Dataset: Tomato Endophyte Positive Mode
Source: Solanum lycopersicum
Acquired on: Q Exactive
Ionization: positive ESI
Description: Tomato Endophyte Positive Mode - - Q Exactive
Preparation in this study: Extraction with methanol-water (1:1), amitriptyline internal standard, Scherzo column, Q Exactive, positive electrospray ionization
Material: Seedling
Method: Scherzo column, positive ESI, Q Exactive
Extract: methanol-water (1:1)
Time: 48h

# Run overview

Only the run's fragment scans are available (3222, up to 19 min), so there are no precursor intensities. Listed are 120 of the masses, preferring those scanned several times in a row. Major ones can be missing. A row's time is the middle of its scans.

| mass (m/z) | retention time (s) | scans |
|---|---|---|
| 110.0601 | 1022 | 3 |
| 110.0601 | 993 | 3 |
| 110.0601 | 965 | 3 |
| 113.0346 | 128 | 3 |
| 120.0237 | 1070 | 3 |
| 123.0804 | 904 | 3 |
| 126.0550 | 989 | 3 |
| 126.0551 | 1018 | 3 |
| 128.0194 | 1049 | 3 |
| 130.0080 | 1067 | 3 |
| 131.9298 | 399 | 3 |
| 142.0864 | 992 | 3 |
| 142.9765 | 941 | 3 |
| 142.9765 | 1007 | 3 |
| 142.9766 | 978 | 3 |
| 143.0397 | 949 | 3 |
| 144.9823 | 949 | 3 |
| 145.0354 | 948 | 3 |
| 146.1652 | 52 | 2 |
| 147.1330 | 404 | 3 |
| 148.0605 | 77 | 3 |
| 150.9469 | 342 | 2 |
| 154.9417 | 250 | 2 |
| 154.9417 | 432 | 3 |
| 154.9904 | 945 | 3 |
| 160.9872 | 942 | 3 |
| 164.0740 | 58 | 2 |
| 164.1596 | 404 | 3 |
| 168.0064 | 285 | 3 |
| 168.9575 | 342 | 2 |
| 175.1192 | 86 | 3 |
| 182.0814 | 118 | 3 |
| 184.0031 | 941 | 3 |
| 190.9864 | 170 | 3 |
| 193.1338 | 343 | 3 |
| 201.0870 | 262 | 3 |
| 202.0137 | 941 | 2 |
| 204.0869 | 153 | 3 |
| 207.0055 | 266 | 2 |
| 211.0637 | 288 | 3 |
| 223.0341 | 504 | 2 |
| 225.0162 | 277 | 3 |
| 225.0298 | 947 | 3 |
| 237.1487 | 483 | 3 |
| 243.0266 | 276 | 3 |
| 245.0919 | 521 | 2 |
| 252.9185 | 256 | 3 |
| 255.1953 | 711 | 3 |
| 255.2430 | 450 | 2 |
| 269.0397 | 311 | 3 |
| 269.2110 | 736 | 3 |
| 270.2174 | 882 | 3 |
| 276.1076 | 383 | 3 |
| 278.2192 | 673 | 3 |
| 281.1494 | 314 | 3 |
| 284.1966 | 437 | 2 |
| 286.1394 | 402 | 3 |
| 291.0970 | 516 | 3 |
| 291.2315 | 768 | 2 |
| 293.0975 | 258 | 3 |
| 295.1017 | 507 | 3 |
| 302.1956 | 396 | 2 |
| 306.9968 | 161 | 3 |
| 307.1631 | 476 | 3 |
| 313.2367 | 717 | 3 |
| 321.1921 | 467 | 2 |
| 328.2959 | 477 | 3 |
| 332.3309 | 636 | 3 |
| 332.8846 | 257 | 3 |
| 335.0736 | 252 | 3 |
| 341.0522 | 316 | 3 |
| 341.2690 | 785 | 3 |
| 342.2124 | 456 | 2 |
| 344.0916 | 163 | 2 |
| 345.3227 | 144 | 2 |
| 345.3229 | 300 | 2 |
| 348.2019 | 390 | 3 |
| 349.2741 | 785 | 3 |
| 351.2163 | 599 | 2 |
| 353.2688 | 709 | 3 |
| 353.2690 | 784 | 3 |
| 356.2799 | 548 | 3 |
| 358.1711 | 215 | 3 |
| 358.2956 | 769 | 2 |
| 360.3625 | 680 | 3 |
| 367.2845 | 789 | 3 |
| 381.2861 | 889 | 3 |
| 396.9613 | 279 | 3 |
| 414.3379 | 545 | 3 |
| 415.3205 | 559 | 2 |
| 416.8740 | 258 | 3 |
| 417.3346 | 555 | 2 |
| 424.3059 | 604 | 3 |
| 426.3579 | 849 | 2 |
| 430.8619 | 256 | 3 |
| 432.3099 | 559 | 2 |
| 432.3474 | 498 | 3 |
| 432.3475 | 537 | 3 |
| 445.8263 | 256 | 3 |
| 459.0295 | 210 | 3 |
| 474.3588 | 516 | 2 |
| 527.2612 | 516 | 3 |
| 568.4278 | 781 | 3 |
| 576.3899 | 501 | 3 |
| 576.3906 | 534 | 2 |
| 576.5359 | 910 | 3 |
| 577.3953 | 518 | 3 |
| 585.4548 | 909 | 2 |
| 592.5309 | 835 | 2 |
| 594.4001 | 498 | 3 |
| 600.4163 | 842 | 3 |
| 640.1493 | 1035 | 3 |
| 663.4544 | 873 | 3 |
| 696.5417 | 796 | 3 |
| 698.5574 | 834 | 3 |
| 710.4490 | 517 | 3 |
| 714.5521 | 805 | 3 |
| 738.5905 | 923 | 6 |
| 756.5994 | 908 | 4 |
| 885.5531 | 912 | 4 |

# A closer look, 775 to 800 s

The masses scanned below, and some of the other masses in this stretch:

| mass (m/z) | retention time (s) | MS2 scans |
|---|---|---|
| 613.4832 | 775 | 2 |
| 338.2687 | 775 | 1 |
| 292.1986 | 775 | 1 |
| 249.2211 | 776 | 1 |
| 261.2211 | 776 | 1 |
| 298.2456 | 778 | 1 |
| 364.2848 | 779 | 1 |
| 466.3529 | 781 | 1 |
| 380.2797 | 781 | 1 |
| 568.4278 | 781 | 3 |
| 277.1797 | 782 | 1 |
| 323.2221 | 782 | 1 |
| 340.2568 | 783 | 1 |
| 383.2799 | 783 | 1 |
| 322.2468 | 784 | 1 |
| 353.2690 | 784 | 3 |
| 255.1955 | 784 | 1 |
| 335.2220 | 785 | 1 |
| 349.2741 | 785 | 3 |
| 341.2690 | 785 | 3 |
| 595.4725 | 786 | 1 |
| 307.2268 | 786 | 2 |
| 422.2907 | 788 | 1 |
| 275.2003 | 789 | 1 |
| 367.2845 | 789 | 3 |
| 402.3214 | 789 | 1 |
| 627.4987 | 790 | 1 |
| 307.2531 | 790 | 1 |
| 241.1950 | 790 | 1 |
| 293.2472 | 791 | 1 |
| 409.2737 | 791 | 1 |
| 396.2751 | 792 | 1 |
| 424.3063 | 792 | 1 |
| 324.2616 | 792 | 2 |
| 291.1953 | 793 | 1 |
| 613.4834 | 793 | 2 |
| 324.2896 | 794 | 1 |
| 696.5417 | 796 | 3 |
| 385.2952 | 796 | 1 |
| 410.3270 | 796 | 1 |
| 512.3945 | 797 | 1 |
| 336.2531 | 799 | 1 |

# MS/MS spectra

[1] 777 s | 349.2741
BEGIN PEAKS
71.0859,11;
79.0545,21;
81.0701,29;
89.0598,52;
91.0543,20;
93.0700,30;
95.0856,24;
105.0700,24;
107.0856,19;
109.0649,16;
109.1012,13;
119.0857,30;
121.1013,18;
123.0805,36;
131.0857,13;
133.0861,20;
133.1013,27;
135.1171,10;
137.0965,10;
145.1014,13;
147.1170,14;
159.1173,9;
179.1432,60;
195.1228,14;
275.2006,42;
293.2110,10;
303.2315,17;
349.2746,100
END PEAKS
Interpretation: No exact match. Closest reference: FA 18:2;O3 ([M+H-2H2O]+ 293.2111), shifted by +56.0626 (+C4H8). (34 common, 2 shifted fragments) Ion formula C22H37O3+. The formula is firmer than the structure.
Fragment ions:
m/z 79.0545 C6H7+
m/z 81.0701 C6H9+
m/z 91.0543 C7H7+
m/z 93.0700 C7H9+
m/z 95.0856 C7H11+
m/z 105.0700 C8H9+
m/z 107.0856 C8H11+
m/z 109.0649 C7H9O+
m/z 109.1012 C8H13+
m/z 119.0857 C9H11+
m/z 121.1013 C9H13+
m/z 123.0805 C8H11O+
m/z 131.0857 C10H11+
m/z 133.1013 C10H13+
m/z 135.1171 C10H15+
m/z 137.0965 C9H13O+
m/z 145.1014 C11H13+
m/z 147.1170 C11H15+
m/z 159.1173 C12H15+
m/z 179.1432 C12H19O+
m/z 275.2006 C18H27O2+
m/z 293.2110 C18H29O3+
m/z 349.2746 precursor

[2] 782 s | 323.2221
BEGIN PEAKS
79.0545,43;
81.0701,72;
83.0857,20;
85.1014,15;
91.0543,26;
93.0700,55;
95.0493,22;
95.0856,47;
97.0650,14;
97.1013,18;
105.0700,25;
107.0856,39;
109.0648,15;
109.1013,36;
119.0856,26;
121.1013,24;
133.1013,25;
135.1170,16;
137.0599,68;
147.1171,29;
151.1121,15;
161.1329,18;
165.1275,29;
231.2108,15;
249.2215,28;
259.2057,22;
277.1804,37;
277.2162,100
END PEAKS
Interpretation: Level 3: related to FA 18:3;O, with +CO (+27.9949 Da). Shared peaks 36, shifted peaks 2. Likely C19H30O4, observed as [M+H]+. The scaffold is a hypothesis.
Fragment ions:
m/z 79.0545 C6H7+
m/z 81.0701 C6H9+
m/z 83.0857 C6H11+
m/z 85.1014 C6H13+
m/z 91.0543 C7H7+
m/z 93.0700 C7H9+
m/z 95.0493 C6H7O+
m/z 95.0856 C7H11+
m/z 97.0650 C6H9O+
m/z 97.1013 C7H13+
m/z 105.0700 C8H9+
m/z 107.0856 C8H11+
m/z 109.0648 C7H9O+
m/z 109.1013 C8H13+
m/z 119.0856 C9H11+
m/z 121.1013 C9H13+
m/z 133.1013 C10H13+
m/z 135.1170 C10H15+
m/z 137.0599 C8H9O2+
m/z 147.1171 C11H15+
m/z 151.1121 C10H15O+
m/z 161.1329 C12H17+
m/z 165.1275 C11H17O+
m/z 249.2215 C17H29O+
m/z 259.2057 C18H27O+
m/z 277.2162 C18H29O2+

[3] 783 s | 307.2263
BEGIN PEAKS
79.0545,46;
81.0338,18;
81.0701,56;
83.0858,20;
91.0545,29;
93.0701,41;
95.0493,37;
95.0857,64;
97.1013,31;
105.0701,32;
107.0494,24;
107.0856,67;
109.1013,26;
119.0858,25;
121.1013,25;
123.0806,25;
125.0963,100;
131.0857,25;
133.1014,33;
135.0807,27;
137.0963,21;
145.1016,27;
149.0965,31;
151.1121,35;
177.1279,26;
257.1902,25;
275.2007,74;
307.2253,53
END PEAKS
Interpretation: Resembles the [M+H-2H2O]+ spectrum of FA 18:2;O3 (m/z 293.2111); the precursor differs by +CH2. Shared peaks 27, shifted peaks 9. That gives C19H31O3+. Reads as one more CH2 (methylated form or homolog). The formula is firmer than the structure.
Fragment ions:
m/z 79.0545 C6H7+
m/z 81.0701 C6H9+
m/z 83.0858 C6H11+
m/z 91.0545 C7H7+
m/z 93.0701 C7H9+
m/z 95.0493 C6H7O+
m/z 95.0857 C7H11+
m/z 97.1013 C7H13+
m/z 105.0701 C8H9+
m/z 107.0494 C7H7O+
m/z 107.0856 C8H11+
m/z 109.1013 C8H13+
m/z 119.0858 C9H11+
m/z 121.1013 C9H13+
m/z 123.0806 C8H11O+
m/z 125.0963 C8H13O+
m/z 131.0857 C10H11+
m/z 133.1014 C10H13+
m/z 135.0807 C9H11O+
m/z 137.0963 C9H13O+
m/z 145.1016 C11H13+
m/z 149.0965 C10H13O+
m/z 151.1121 C10H15O+
m/z 177.1279 C12H17O+
m/z 257.1902 C18H25O+
m/z 275.2007 C18H27O2+
m/z 307.2253 precursor

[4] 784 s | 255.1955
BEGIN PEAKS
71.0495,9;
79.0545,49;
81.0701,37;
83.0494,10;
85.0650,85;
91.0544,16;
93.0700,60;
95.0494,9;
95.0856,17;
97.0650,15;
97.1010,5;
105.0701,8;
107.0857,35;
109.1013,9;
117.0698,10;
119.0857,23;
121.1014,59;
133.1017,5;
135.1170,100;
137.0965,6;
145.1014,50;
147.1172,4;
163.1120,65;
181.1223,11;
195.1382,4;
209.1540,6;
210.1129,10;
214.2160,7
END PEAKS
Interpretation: The ion is C15H27O3+. Estimated probability 1.00.
Fragment ions:
m/z 71.0495 C4H7O+
m/z 79.0545 C6H7+
m/z 81.0701 C6H9+
m/z 83.0494 C5H7O+
m/z 85.0650 C5H9O+
m/z 91.0544 C7H7+
m/z 93.0700 C7H9+
m/z 95.0494 C6H7O+
m/z 95.0856 C7H11+
m/z 97.0650 C6H9O+
m/z 97.1010 C7H13+
m/z 105.0701 C8H9+
m/z 107.0857 C8H11+
m/z 109.1013 C8H13+
m/z 117.0698 C9H9+
m/z 119.0857 C9H11+
m/z 121.1014 C9H13+
m/z 133.1017 C10H13+
m/z 135.1170 C10H15+
m/z 137.0965 C9H13O+
m/z 181.1223 C11H17O2+
m/z 195.1382 C12H19O2+
m/z 209.1540 C13H21O2+

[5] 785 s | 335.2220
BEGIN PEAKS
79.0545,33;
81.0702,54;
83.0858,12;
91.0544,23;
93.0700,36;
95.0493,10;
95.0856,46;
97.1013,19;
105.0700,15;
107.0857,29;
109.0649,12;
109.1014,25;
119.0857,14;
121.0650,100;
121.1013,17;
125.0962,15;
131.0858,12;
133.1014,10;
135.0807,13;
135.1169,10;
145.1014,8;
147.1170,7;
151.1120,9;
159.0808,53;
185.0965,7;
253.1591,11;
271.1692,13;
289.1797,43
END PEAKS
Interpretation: The ion is C20H31O4+. A better scan would help confirm this. Estimated probability 0.97.
Fragment ions:
m/z 79.0545 C6H7+
m/z 81.0702 C6H9+
m/z 83.0858 C6H11+
m/z 91.0544 C7H7+
m/z 93.0700 C7H9+
m/z 95.0493 C6H7O+
m/z 95.0856 C7H11+
m/z 97.1013 C7H13+
m/z 105.0700 C8H9+
m/z 107.0857 C8H11+
m/z 109.0649 C7H9O+
m/z 109.1014 C8H13+
m/z 119.0857 C9H11+
m/z 121.0650 C8H9O+
m/z 121.1013 C9H13+
m/z 125.0962 C8H13O+
m/z 131.0858 C10H11+
m/z 133.1014 C10H13+
m/z 135.0807 C9H11O+
m/z 135.1169 C10H15+
m/z 145.1014 C11H13+
m/z 147.1170 C11H15+
m/z 151.1120 C10H15O+
m/z 159.0808 C11H11O+
m/z 253.1591 C18H21O+
m/z 271.1692 C18H23O2+
m/z 289.1797 C18H25O3+

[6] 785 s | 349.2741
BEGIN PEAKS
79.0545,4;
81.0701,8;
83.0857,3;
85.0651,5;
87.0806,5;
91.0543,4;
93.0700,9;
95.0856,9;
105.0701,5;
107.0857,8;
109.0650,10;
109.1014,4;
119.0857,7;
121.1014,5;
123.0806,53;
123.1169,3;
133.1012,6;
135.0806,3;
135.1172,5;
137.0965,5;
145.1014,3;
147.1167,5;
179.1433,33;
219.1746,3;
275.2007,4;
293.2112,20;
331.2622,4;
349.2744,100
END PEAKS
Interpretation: Likely formula C22H36O3 ([M+H]+, ion C22H37O3+). Estimated probability 0.80.
Fragment ions:
m/z 79.0545 C6H7+
m/z 81.0701 C6H9+
m/z 83.0857 C6H11+
m/z 85.0651 C5H9O+
m/z 87.0806 C5H11O+
m/z 91.0543 C7H7+
m/z 93.0700 C7H9+
m/z 95.0856 C7H11+
m/z 105.0701 C8H9+
m/z 107.0857 C8H11+
m/z 109.0650 C7H9O+
m/z 109.1014 C8H13+
m/z 119.0857 C9H11+
m/z 121.1014 C9H13+
m/z 123.0806 C8H11O+
m/z 123.1169 C9H15+
m/z 133.1012 C10H13+
m/z 135.0806 C9H11O+
m/z 135.1172 C10H15+
m/z 137.0965 C9H13O+
m/z 145.1014 C11H13+
m/z 147.1167 C11H15+
m/z 179.1433 C12H19O+
m/z 219.1746 C15H23O+
m/z 275.2007 C18H27O2+
m/z 293.2112 C18H29O3+
m/z 331.2622 C22H35O2+
m/z 349.2744 precursor

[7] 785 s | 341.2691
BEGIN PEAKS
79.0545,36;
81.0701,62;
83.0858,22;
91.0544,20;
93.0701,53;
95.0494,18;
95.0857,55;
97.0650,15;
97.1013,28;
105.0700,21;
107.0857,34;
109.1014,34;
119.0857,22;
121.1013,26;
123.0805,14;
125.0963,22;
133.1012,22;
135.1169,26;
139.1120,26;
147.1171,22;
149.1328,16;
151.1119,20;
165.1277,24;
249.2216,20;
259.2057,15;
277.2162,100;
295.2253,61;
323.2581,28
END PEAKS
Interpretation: Tentatively the lipid FA 18:2;O2 ethyl ester (C20H36O4, [M+H]+). Estimated probability 0.52.
Fragment ions:
m/z 79.0545 C6H7+
m/z 81.0701 C6H9+
m/z 83.0858 C6H11+
m/z 91.0544 C7H7+
m/z 93.0701 C7H9+
m/z 95.0494 C6H7O+
m/z 95.0857 C7H11+
m/z 97.0650 C6H9O+
m/z 97.1013 C7H13+
m/z 105.0700 C8H9+
m/z 107.0857 C8H11+
m/z 109.1014 C8H13+
m/z 119.0857 C9H11+
m/z 121.1013 C9H13+
m/z 123.0805 C8H11O+
m/z 125.0963 C8H13O+
m/z 133.1012 C10H13+
m/z 135.1169 C10H15+
m/z 139.1120 C9H15O+
m/z 147.1171 C11H15+
m/z 149.1328 C11H17+
m/z 151.1119 C10H15O+
m/z 165.1277 C11H17O+
m/z 249.2216 C17H29O+
m/z 259.2057 C18H27O+
m/z 277.2162 C18H29O2+
m/z 323.2581 C20H35O3+

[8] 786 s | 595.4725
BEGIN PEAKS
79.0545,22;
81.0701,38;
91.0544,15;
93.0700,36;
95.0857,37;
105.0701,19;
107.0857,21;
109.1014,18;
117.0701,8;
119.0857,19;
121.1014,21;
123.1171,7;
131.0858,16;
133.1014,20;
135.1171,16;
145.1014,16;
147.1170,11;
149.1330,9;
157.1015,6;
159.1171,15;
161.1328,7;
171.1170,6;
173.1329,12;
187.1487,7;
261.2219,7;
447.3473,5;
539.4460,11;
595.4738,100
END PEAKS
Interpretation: The ion is C39H63O4+. Estimated probability 1.00.
Fragment ions:
m/z 79.0545 C6H7+
m/z 81.0701 C6H9+
m/z 91.0544 C7H7+
m/z 93.0700 C7H9+
m/z 95.0857 C7H11+
m/z 105.0701 C8H9+
m/z 107.0857 C8H11+
m/z 109.1014 C8H13+
m/z 117.0701 C9H9+
m/z 119.0857 C9H11+
m/z 121.1014 C9H13+
m/z 123.1171 C9H15+
m/z 131.0858 C10H11+
m/z 133.1014 C10H13+
m/z 135.1171 C10H15+
m/z 145.1014 C11H13+
m/z 147.1170 C11H15+
m/z 149.1330 C11H17+
m/z 157.1015 C12H13+
m/z 159.1171 C12H15+
m/z 161.1328 C12H17+
m/z 171.1170 C13H15+
m/z 173.1329 C13H17+
m/z 187.1487 C14H19+
m/z 261.2219 C18H29O+
m/z 447.3473 C28H47O4+
m/z 539.4460 C36H59O3+
m/z 595.4738 precursor

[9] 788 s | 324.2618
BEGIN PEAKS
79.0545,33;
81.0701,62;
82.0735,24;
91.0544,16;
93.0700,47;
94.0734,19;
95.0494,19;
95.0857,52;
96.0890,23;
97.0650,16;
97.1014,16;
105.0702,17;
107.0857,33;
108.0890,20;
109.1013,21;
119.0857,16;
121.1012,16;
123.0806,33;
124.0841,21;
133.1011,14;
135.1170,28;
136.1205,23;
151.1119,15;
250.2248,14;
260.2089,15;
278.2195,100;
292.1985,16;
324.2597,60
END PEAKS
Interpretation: Best ion formula, uncertain: C20H35O3+. The selected precursor is its M+1 isotope peak. Estimated probability 0.77.

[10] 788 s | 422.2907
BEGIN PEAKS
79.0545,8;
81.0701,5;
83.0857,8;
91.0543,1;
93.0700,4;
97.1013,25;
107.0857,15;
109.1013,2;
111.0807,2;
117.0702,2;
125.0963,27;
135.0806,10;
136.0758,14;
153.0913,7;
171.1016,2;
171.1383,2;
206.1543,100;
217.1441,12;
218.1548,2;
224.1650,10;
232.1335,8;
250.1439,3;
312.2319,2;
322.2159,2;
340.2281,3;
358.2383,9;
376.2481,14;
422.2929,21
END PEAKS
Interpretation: Likely formula C24H39NO5 ([M+H]+, ion C24H40NO5+). Estimated probability 0.88.
Fragment ions:
m/z 79.0545 C6H7+
m/z 81.0701 C6H9+
m/z 83.0857 C6H11+
m/z 97.1013 C7H13+
m/z 107.0857 C8H11+
m/z 125.0963 C8H13O+
m/z 135.0806 C9H11O+
m/z 136.0758 C8H10NO+
m/z 153.0913 C9H13O2+
m/z 206.1543 C13H20NO+
m/z 217.1441 C11H21O4+
m/z 224.1650 C13H22NO2+
m/z 232.1335 C14H18NO2+
m/z 358.2383 C22H32NO3+
m/z 376.2481 C22H34NO4+
m/z 422.2929 precursor

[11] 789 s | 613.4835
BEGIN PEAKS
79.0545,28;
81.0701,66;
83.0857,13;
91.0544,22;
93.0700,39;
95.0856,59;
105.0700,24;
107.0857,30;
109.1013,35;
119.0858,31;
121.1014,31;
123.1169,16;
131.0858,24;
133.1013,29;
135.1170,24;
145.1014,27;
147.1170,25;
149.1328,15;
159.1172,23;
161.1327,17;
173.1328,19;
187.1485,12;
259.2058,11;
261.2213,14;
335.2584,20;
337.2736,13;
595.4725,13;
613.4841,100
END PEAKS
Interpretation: Likely formula C39H64O5 ([M+H]+, ion C39H65O5+). Estimated probability 0.96.
Fragment ions:
m/z 79.0545 C6H7+
m/z 81.0701 C6H9+
m/z 83.0857 C6H11+
m/z 91.0544 C7H7+
m/z 93.0700 C7H9+
m/z 95.0856 C7H11+
m/z 105.0700 C8H9+
m/z 107.0857 C8H11+
m/z 109.1013 C8H13+
m/z 119.0858 C9H11+
m/z 121.1014 C9H13+
m/z 123.1169 C9H15+
m/z 131.0858 C10H11+
m/z 133.1013 C10H13+
m/z 135.1170 C10H15+
m/z 145.1014 C11H13+
m/z 147.1170 C11H15+
m/z 149.1328 C11H17+
m/z 159.1172 C12H15+
m/z 161.1327 C12H17+
m/z 173.1328 C13H17+
m/z 187.1485 C14H19+
m/z 259.2058 C18H27O+
m/z 261.2213 C18H29O+
m/z 335.2584 C21H35O3+
m/z 337.2736 C21H37O3+
m/z 595.4725 C39H63O4+
m/z 613.4841 precursor

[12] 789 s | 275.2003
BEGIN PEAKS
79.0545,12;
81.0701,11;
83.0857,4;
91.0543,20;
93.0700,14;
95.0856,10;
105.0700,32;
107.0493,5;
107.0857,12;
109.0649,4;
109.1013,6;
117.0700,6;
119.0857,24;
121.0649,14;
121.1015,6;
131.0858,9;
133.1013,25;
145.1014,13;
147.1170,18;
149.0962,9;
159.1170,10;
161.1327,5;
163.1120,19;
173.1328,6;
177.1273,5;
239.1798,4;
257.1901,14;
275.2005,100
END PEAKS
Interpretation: The ion is C18H27O2+. Estimated probability 1.00. Class: Fatty Acyls.
Fragment ions:
m/z 79.0545 C6H7+
m/z 81.0701 C6H9+
m/z 83.0857 C6H11+
m/z 91.0543 C7H7+
m/z 93.0700 C7H9+
m/z 95.0856 C7H11+
m/z 105.0700 C8H9+
m/z 107.0493 C7H7O+
m/z 107.0857 C8H11+
m/z 109.0649 C7H9O+
m/z 109.1013 C8H13+
m/z 117.0700 C9H9+
m/z 119.0857 C9H11+
m/z 121.0649 C8H9O+
m/z 121.1015 C9H13+
m/z 131.0858 C10H11+
m/z 133.1013 C10H13+
m/z 145.1014 C11H13+
m/z 147.1170 C11H15+
m/z 149.0962 C10H13O+
m/z 159.1170 C12H15+
m/z 161.1327 C12H17+
m/z 163.1120 C11H15O+
m/z 173.1328 C13H17+
m/z 177.1273 C12H17O+
m/z 239.1798 C18H23+
m/z 257.1901 C18H25O+
m/z 275.2005 precursor

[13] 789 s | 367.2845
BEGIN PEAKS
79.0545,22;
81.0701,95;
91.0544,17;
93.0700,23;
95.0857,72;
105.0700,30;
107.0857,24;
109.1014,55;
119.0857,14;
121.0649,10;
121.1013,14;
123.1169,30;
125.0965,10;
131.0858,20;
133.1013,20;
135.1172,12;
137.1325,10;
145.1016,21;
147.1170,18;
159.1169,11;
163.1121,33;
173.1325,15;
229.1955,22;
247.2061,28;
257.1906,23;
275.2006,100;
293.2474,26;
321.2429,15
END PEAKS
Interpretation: Likely formula C22H38O4 ([M+H]+, ion C22H39O4+). Estimated probability 0.73.
Fragment ions:
m/z 79.0545 C6H7+
m/z 81.0701 C6H9+
m/z 91.0544 C7H7+
m/z 93.0700 C7H9+
m/z 95.0857 C7H11+
m/z 105.0700 C8H9+
m/z 107.0857 C8H11+
m/z 109.1014 C8H13+
m/z 119.0857 C9H11+
m/z 121.0649 C8H9O+
m/z 121.1013 C9H13+
m/z 123.1169 C9H15+
m/z 125.0965 C8H13O+
m/z 131.0858 C10H11+
m/z 133.1013 C10H13+
m/z 135.1172 C10H15+
m/z 137.1325 C10H17+
m/z 145.1016 C11H13+
m/z 147.1170 C11H15+
m/z 159.1169 C12H15+
m/z 163.1121 C11H15O+
m/z 173.1325 C13H17+
m/z 247.2061 C17H27O+
m/z 293.2474 C19H33O2+
m/z 321.2429 C20H33O3+

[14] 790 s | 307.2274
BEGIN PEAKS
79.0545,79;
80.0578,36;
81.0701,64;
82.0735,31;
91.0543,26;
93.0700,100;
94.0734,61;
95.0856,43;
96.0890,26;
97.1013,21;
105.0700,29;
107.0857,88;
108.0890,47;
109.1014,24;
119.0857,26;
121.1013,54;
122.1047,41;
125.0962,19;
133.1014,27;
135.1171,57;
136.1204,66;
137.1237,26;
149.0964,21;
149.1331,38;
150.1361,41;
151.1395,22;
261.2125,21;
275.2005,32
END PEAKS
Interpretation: The ion is C19H31O3+. Estimated probability 1.00.
Fragment ions:
m/z 79.0545 C6H7+
m/z 81.0701 C6H9+
m/z 91.0543 C7H7+
m/z 93.0700 C7H9+
m/z 95.0856 C7H11+
m/z 97.1013 C7H13+
m/z 105.0700 C8H9+
m/z 107.0857 C8H11+
m/z 109.1014 C8H13+
m/z 119.0857 C9H11+
m/z 121.1013 C9H13+
m/z 125.0962 C8H13O+
m/z 133.1014 C10H13+
m/z 135.1171 C10H15+
m/z 149.0964 C10H13O+
m/z 149.1331 C11H17+
m/z 275.2005 C18H27O2+

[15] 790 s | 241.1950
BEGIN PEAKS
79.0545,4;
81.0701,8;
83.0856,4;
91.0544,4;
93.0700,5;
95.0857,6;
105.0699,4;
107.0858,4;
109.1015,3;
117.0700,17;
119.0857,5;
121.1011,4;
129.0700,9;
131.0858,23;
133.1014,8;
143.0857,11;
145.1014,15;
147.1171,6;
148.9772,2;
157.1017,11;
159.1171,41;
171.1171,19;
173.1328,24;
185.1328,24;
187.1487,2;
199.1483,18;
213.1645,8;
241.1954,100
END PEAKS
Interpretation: The ion is C18H25+. Estimated probability 0.99.
Fragment ions:
m/z 79.0545 C6H7+
m/z 81.0701 C6H9+
m/z 83.0856 C6H11+
m/z 91.0544 C7H7+
m/z 93.0700 C7H9+
m/z 95.0857 C7H11+
m/z 105.0699 C8H9+
m/z 107.0858 C8H11+
m/z 109.1015 C8H13+
m/z 117.0700 C9H9+
m/z 119.0857 C9H11+
m/z 121.1011 C9H13+
m/z 129.0700 C10H9+
m/z 131.0858 C10H11+
m/z 133.1014 C10H13+
m/z 143.0857 C11H11+
m/z 145.1014 C11H13+
m/z 147.1171 C11H15+
m/z 157.1017 C12H13+
m/z 159.1171 C12H15+
m/z 171.1171 C13H15+
m/z 173.1328 C13H17+
m/z 185.1328 C14H17+
m/z 187.1487 C14H19+
m/z 199.1483 C15H19+
m/z 213.1645 C16H21+
m/z 241.1954 precursor

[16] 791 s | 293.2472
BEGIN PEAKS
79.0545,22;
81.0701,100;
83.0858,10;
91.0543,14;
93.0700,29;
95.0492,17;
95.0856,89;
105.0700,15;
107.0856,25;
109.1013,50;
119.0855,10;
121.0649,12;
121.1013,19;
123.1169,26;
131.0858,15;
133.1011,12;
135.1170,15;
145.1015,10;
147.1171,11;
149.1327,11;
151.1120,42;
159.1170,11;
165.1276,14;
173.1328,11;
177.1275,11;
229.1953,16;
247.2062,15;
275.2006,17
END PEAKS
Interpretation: The ion is C19H33O2+. Estimated probability 0.91.
Fragment ions:
m/z 79.0545 C6H7+
m/z 81.0701 C6H9+
m/z 83.0858 C6H11+
m/z 91.0543 C7H7+
m/z 93.0700 C7H9+
m/z 95.0492 C6H7O+
m/z 95.0856 C7H11+
m/z 105.0700 C8H9+
m/z 107.0856 C8H11+
m/z 109.1013 C8H13+
m/z 119.0855 C9H11+
m/z 121.0649 C8H9O+
m/z 121.1013 C9H13+
m/z 123.1169 C9H15+
m/z 131.0858 C10H11+
m/z 133.1011 C10H13+
m/z 135.1170 C10H15+
m/z 145.1015 C11H13+
m/z 147.1171 C11H15+
m/z 149.1327 C11H17+
m/z 151.1120 C10H15O+
m/z 159.1170 C12H15+
m/z 165.1276 C11H17O+
m/z 177.1275 C12H17O+
m/z 229.1953 C17H25+
m/z 247.2062 C17H27O+

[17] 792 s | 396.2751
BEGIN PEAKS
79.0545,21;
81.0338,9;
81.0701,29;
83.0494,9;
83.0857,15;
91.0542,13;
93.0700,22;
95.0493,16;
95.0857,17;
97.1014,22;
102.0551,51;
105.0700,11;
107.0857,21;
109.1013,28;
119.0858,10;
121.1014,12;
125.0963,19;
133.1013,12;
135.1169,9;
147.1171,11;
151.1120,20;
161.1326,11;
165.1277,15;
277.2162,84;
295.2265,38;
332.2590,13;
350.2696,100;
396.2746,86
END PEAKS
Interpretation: The ion is C22H38NO5+. Estimated probability 0.99.
Fragment ions:
m/z 79.0545 C6H7+
m/z 81.0338 C5H5O+
m/z 81.0701 C6H9+
m/z 83.0494 C5H7O+
m/z 83.0857 C6H11+
m/z 91.0542 C7H7+
m/z 93.0700 C7H9+
m/z 95.0493 C6H7O+
m/z 95.0857 C7H11+
m/z 97.1014 C7H13+
m/z 102.0551 C4H8NO2+
m/z 105.0700 C8H9+
m/z 107.0857 C8H11+
m/z 109.1013 C8H13+
m/z 119.0858 C9H11+
m/z 121.1014 C9H13+
m/z 125.0963 C8H13O+
m/z 133.1013 C10H13+
m/z 135.1169 C10H15+
m/z 147.1171 C11H15+
m/z 151.1120 C10H15O+
m/z 161.1326 C12H17+
m/z 165.1277 C11H17O+
m/z 277.2162 C18H29O2+
m/z 295.2265 C18H31O3+
m/z 332.2590 C21H34NO2+
m/z 350.2696 C21H36NO3+
m/z 396.2746 precursor

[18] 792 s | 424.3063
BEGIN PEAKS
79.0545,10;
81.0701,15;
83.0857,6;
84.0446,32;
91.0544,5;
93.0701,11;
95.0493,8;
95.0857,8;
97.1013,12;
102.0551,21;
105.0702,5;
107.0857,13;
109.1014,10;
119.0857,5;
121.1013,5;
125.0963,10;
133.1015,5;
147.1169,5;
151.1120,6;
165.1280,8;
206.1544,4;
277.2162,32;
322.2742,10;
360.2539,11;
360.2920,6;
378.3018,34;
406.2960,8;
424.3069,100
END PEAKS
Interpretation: Best ion formula, uncertain: C24H42NO5+. Estimated probability 0.83.
Fragment ions:
m/z 79.0545 C6H7+
m/z 81.0701 C6H9+
m/z 83.0857 C6H11+
m/z 84.0446 C4H6NO+
m/z 91.0544 C7H7+
m/z 93.0701 C7H9+
m/z 95.0493 C6H7O+
m/z 95.0857 C7H11+
m/z 97.1013 C7H13+
m/z 102.0551 C4H8NO2+
m/z 105.0702 C8H9+
m/z 107.0857 C8H11+
m/z 109.1014 C8H13+
m/z 119.0857 C9H11+
m/z 121.1013 C9H13+
m/z 125.0963 C8H13O+
m/z 133.1015 C10H13+
m/z 147.1169 C11H15+
m/z 151.1120 C10H15O+
m/z 165.1280 C11H17O+
m/z 206.1544 C13H20NO+
m/z 277.2162 C18H29O2+
m/z 322.2742 C20H36NO2+
m/z 360.2539 C22H34NO3+
m/z 378.3018 C23H40NO3+
m/z 406.2960 C24H40NO4+
m/z 424.3069 precursor

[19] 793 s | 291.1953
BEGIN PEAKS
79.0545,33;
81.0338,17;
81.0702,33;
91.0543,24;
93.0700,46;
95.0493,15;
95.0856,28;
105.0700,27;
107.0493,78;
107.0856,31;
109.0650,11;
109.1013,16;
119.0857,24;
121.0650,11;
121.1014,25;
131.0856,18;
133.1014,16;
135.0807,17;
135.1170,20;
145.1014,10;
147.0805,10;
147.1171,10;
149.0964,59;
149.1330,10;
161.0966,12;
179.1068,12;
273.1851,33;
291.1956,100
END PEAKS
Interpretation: The ion is C18H27O3+. Estimated probability 1.00.
Fragment ions:
m/z 79.0545 C6H7+
m/z 81.0338 C5H5O+
m/z 81.0702 C6H9+
m/z 91.0543 C7H7+
m/z 93.0700 C7H9+
m/z 95.0493 C6H7O+
m/z 95.0856 C7H11+
m/z 105.0700 C8H9+
m/z 107.0493 C7H7O+
m/z 107.0856 C8H11+
m/z 109.0650 C7H9O+
m/z 109.1013 C8H13+
m/z 119.0857 C9H11+
m/z 121.0650 C8H9O+
m/z 121.1014 C9H13+
m/z 131.0856 C10H11+
m/z 133.1014 C10H13+
m/z 135.0807 C9H11O+
m/z 135.1170 C10H15+
m/z 145.1014 C11H13+
m/z 147.0805 C10H11O+
m/z 147.1171 C11H15+
m/z 149.0964 C10H13O+
m/z 149.1330 C11H17+
m/z 161.0966 C11H13O+
m/z 179.1068 C11H15O2+
m/z 273.1851 C18H25O2+
m/z 291.1956 precursor

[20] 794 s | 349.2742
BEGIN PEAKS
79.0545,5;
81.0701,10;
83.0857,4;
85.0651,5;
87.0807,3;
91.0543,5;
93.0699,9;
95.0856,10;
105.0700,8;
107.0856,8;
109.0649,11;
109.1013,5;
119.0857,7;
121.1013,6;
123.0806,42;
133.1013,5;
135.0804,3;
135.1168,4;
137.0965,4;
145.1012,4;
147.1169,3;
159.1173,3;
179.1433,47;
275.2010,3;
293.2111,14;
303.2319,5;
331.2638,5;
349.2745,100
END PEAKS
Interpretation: Appears at about the same time as scan 13, and the two masses fit one molecule, C22H38O4, as [M+H]+ there and [M+H-H2O]+ here. The ion is then C22H37O3+.
Fragment ions:
m/z 79.0545 C6H7+
m/z 81.0701 C6H9+
m/z 83.0857 C6H11+
m/z 85.0651 C5H9O+
m/z 91.0543 C7H7+
m/z 93.0699 C7H9+
m/z 95.0856 C7H11+
m/z 105.0700 C8H9+
m/z 107.0856 C8H11+
m/z 109.1013 C8H13+
m/z 119.0857 C9H11+
m/z 121.1013 C9H13+
m/z 123.0806 C8H11O+
m/z 133.1013 C10H13+
m/z 135.0804 C9H11O+
m/z 135.1168 C10H15+
m/z 137.0965 C9H13O+
m/z 145.1012 C11H13+
m/z 147.1169 C11H15+
m/z 159.1173 C12H15+
m/z 179.1433 C12H19O+
m/z 303.2319 C20H31O2+
m/z 349.2745 precursor

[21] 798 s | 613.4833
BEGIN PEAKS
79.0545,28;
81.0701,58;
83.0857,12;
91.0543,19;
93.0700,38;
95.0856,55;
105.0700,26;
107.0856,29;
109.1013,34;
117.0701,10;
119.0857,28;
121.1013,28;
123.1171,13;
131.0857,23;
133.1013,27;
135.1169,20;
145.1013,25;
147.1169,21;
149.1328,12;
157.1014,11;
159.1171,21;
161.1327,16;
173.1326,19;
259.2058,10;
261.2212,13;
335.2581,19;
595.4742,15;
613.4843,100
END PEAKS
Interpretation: Likely formula C39H64O5 ([M+H]+, ion C39H65O5+). Estimated probability 0.95.
Fragment ions:
m/z 79.0545 C6H7+
m/z 81.0701 C6H9+
m/z 83.0857 C6H11+
m/z 91.0543 C7H7+
m/z 93.0700 C7H9+
m/z 95.0856 C7H11+
m/z 105.0700 C8H9+
m/z 107.0856 C8H11+
m/z 109.1013 C8H13+
m/z 117.0701 C9H9+
m/z 119.0857 C9H11+
m/z 121.1013 C9H13+
m/z 123.1171 C9H15+
m/z 131.0857 C10H11+
m/z 133.1013 C10H13+
m/z 135.1169 C10H15+
m/z 145.1013 C11H13+
m/z 147.1169 C11H15+
m/z 149.1328 C11H17+
m/z 157.1014 C12H13+
m/z 159.1171 C12H15+
m/z 161.1327 C12H17+
m/z 173.1326 C13H17+
m/z 259.2058 C18H27O+
m/z 261.2212 C18H29O+
m/z 335.2581 C21H35O3+
m/z 595.4742 C39H63O4+
m/z 613.4843 precursor

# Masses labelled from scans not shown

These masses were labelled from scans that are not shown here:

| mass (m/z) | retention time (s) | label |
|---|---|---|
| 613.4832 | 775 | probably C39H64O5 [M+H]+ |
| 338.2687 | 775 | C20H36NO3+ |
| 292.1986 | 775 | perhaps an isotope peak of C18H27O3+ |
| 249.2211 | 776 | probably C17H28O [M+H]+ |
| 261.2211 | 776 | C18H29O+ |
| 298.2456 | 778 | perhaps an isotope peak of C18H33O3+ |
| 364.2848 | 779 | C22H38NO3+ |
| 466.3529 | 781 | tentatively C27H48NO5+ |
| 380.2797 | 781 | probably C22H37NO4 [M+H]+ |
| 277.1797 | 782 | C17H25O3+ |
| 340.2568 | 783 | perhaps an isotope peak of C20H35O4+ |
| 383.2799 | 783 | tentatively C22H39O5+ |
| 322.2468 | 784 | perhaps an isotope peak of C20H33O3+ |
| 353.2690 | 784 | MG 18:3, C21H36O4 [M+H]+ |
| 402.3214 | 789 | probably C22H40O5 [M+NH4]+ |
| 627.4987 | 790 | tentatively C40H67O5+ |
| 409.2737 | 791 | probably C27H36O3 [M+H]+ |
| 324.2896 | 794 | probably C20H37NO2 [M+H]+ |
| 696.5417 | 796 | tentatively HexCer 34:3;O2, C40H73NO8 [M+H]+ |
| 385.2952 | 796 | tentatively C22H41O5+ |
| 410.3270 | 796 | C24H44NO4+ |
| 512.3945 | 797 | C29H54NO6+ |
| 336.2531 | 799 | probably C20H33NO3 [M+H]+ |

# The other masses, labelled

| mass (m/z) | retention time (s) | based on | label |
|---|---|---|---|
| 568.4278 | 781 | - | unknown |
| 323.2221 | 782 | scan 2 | probably C19H30O4 [M+H]+ |
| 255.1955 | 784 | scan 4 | C15H27O3+ |
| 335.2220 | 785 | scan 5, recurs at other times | probably C20H31O4+ (perhaps background, or a peak's tail) |
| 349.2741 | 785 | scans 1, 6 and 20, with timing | probably [M+H-H2O]+ of the molecule that gives 367.2845 (C22H38O4) |
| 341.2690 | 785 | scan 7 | tentatively FA 18:2;O2 ethyl ester, C20H36O4 [M+H]+ |
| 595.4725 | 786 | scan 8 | C39H63O4+ |
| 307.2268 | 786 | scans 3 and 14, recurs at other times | C19H31O3+ (perhaps background, or a peak's tail) |
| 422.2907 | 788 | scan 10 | probably C24H39NO5 [M+H]+ |
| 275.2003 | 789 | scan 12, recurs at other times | C18H27O2+ (perhaps background, or a peak's tail) |
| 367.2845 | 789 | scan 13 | probably C22H38O4 [M+H]+ |
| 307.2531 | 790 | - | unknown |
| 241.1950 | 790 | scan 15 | C18H25+ |
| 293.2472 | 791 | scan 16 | C19H33O2+ |
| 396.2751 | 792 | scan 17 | C22H38NO5+ |
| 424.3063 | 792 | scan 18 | tentatively C24H42NO5+ |
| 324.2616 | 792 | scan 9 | perhaps an isotope peak of C20H35O3+ |
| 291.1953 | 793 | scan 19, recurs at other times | C18H27O3+ (perhaps background, or a peak's tail) |
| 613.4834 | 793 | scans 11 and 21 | probably C39H64O5 [M+H]+ |

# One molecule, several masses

- At 789 s, 2 masses probably come from one molecule, C22H38O4: 367.2845 [M+H]+ and 349.2741 [M+H-H2O]+.